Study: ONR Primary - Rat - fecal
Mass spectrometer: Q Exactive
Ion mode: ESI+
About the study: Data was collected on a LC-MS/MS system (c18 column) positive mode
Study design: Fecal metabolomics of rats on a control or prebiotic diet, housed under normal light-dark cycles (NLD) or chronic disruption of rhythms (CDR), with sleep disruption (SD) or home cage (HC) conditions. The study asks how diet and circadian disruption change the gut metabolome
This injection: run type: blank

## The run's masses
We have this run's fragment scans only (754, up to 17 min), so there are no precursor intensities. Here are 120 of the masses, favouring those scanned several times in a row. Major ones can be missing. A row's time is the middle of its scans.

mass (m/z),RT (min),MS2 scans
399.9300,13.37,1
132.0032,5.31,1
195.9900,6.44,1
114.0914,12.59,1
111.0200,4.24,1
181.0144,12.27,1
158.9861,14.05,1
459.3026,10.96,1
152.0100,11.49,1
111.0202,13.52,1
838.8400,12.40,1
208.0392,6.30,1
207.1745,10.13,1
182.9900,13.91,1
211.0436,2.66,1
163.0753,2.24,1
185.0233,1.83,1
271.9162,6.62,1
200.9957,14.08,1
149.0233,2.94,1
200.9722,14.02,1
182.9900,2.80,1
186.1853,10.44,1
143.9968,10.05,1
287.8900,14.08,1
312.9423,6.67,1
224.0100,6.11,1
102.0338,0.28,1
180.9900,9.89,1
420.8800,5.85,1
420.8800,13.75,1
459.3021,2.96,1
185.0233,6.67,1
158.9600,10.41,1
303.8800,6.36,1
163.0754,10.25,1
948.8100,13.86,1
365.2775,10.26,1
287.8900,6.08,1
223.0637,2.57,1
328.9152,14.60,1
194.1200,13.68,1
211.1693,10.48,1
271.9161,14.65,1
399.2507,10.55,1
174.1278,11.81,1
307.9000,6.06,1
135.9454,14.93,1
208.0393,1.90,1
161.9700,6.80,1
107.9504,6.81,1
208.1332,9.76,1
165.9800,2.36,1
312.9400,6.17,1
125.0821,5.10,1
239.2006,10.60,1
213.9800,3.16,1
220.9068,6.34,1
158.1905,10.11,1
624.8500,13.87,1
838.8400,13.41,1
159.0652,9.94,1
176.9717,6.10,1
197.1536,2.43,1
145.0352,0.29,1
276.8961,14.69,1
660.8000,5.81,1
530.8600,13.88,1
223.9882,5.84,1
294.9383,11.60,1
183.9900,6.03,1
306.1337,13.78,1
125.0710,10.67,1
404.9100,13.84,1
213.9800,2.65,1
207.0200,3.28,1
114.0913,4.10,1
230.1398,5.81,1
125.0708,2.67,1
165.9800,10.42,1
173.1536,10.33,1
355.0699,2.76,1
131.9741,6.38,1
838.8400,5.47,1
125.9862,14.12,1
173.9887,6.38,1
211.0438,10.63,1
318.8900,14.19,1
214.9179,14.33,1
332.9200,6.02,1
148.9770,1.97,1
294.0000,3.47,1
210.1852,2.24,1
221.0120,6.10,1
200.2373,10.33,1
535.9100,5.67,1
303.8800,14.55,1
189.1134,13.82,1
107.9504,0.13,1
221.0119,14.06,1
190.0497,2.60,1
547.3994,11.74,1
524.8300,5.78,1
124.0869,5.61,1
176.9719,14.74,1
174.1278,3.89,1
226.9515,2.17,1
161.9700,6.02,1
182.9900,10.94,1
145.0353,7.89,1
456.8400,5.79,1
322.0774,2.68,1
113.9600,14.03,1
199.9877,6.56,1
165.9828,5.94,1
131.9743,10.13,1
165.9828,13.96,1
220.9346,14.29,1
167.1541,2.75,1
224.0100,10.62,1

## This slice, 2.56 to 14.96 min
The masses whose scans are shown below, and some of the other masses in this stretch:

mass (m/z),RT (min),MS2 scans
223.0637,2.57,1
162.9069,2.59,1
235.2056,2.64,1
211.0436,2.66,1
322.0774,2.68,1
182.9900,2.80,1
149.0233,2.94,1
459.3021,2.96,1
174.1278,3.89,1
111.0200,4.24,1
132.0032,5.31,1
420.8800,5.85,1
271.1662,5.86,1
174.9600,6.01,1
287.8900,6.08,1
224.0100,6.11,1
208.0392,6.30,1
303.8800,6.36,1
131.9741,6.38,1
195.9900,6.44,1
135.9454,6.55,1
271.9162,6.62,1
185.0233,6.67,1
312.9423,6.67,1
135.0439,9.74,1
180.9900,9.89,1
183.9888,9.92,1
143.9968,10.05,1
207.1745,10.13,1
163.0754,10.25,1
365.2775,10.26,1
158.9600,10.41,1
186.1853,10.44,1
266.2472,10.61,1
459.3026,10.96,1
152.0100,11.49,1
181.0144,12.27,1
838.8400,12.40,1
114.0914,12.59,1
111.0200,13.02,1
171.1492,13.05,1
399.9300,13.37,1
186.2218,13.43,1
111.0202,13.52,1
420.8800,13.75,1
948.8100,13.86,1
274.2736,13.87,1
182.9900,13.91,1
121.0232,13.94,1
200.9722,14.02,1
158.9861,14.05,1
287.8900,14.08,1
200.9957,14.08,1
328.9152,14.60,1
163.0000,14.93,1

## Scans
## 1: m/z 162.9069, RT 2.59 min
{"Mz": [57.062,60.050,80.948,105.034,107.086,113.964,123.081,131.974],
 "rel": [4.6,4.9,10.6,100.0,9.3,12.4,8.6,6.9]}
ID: Unassigned.

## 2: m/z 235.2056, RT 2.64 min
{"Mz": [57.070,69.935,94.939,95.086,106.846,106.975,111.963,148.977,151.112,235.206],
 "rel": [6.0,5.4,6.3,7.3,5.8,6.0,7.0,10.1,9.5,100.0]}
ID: Ion formula probably C16H27O+.

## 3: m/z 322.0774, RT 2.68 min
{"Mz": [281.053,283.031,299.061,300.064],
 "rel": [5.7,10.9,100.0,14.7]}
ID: Reads as siloxane background ion.

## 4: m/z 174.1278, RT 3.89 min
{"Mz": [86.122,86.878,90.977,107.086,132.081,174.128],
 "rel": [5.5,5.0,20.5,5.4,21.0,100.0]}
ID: Likely formula C12H15N ([M+H]+, ion C12H16N+).

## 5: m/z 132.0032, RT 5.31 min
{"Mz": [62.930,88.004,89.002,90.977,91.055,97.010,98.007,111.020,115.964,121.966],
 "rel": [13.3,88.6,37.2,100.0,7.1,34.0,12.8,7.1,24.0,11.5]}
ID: No confident match or formula.

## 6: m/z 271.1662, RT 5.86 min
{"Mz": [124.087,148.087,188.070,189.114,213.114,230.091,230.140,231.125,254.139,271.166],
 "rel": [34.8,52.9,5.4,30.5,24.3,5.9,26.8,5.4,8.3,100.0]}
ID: Ion formula probably C14H19N6+.
Peaks: m/z 124.087 C6H10N3+ (C8H9N3 lost) | m/z 148.087 C8H10N3+ (C6H9N3 lost) | m/z 189.114 C10H13N4+ (C4H6N2 lost) | m/z 213.114 C12H13N4+ (C2H6N2 lost) | m/z 230.140 C12H16N5+ (C2H3N lost) | m/z 254.139 C14H16N5+ (NH3 lost) | m/z 271.166 C14H19N6+ precursor

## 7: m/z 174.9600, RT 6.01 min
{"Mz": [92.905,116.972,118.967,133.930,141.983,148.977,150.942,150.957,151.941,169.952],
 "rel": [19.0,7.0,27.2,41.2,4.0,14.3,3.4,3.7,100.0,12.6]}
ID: Reads as inorganic or metal-containing ion.

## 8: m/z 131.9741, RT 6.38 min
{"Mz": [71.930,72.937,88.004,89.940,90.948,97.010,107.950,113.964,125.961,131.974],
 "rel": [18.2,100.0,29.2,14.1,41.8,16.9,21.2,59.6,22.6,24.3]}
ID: Likely iron adduct ion: FeC2H6NO2+.

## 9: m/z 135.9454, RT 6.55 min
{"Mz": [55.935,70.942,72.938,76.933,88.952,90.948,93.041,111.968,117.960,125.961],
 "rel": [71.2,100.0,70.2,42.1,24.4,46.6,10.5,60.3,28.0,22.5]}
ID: Reads as inorganic or metal-containing ion.

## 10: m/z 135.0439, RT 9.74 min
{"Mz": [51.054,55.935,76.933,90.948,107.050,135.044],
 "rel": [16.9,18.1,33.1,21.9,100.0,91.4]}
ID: Likely formula C8H6O2 ([M+H]+, ion C8H7O2+).
Peaks: m/z 107.050 C7H7O+ (CO lost) | m/z 135.044 C8H7O2+ precursor
Candidates for C8H6O2 [M+H]+, with the chance of each: Phthalaldehyde, O=Cc1ccccc1C=O 0.25 | none of these 0.75

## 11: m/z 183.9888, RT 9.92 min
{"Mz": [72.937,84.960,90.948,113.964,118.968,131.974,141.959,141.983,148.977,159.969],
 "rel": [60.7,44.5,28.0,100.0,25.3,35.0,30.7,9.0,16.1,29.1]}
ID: Reads as inorganic or metal-containing ion.

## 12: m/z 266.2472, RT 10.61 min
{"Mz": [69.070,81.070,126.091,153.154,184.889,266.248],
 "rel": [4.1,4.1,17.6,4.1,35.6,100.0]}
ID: No confident match or formula.

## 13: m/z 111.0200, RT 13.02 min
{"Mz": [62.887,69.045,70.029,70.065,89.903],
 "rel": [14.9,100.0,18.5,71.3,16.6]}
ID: Not annotated.

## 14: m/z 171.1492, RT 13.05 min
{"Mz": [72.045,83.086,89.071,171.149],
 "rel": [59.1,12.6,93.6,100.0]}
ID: Likely formula C9H18N2O ([M+H]+, ion C9H19N2O+).
Peaks: m/z 72.045 C3H6NO+ (C6H13N lost) | m/z 83.086 C6H11+ (C3H8N2O lost) | m/z 89.071 C3H9N2O+ (C6H10 lost) | m/z 171.149 C9H19N2O+ precursor
Candidates for C9H18N2O [M+H]+, with the chance of each: 3-Cyclohexyl-1,1-dimethylurea, CN(C)C(=O)NC1CCCCC1 0.14 | none of these 0.86

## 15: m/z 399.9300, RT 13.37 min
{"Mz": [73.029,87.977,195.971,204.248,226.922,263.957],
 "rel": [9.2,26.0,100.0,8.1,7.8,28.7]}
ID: Reads as inorganic or metal-containing ion.

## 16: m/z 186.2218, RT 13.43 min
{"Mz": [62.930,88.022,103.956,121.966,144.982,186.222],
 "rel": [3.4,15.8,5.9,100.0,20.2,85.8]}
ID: Ion formula probably C12H28N+. Much of the strong signal is not assigned to this ion.

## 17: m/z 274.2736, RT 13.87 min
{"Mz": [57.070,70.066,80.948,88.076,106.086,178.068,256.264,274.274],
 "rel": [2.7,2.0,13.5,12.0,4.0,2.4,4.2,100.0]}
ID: The ion is C16H36NO2+.
Peaks: m/z 57.070 C4H9+ | m/z 256.264 C16H34NO+ (H2O lost) | m/z 274.274 C16H36NO2+ precursor

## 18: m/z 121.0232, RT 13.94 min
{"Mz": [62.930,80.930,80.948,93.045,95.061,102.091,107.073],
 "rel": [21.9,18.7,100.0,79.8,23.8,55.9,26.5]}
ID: No annotation.

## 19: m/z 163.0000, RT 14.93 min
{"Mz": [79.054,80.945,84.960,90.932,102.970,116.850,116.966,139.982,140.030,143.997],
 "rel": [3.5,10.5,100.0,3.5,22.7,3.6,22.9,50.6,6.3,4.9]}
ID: Reads as inorganic or metal-containing ion.

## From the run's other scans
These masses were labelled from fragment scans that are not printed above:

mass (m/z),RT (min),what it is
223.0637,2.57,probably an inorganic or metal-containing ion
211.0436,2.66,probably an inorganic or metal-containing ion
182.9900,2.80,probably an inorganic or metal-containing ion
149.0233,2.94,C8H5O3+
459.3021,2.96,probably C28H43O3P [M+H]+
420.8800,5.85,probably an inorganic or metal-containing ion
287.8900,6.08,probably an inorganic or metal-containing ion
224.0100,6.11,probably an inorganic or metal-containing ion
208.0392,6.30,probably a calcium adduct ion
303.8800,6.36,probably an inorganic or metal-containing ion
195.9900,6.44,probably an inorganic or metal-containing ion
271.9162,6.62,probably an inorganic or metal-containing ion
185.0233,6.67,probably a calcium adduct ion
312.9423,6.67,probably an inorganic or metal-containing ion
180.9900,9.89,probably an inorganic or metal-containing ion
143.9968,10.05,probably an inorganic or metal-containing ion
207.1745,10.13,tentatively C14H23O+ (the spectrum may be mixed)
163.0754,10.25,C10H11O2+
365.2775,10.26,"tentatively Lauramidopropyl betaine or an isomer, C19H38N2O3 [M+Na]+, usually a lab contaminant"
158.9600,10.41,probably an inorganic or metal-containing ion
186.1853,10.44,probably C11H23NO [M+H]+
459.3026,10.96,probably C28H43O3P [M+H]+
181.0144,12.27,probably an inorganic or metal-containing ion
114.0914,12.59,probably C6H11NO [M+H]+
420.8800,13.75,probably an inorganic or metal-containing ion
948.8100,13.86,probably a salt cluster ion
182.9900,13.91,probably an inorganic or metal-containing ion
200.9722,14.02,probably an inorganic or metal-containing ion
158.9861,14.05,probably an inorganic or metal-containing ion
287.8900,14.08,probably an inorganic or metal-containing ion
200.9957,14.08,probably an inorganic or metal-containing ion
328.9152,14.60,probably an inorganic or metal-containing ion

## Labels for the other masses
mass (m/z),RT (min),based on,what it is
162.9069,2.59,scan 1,unknown
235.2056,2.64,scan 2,tentatively C16H27O+
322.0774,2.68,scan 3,probably a siloxane background ion
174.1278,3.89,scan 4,probably C12H15N [M+H]+
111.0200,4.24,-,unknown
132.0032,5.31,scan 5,unknown
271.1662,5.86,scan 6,tentatively C14H19N6+
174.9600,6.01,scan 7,probably an inorganic or metal-containing ion
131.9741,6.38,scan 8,probably an iron adduct ion
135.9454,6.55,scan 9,probably an inorganic or metal-containing ion
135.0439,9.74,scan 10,probably C8H6O2 [M+H]+
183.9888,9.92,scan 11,probably an inorganic or metal-containing ion
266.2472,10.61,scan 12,unknown
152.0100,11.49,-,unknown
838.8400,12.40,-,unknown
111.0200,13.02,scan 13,unknown
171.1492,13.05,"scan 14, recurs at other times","probably C9H18N2O [M+H]+ (perhaps background, or a peak's tail)"
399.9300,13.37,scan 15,probably an inorganic or metal-containing ion
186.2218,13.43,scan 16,tentatively C12H28N+ (the spectrum may be mixed)
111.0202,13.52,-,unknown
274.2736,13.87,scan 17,C16H36NO2+
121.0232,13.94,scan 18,unknown
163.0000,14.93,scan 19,probably an inorganic or metal-containing ion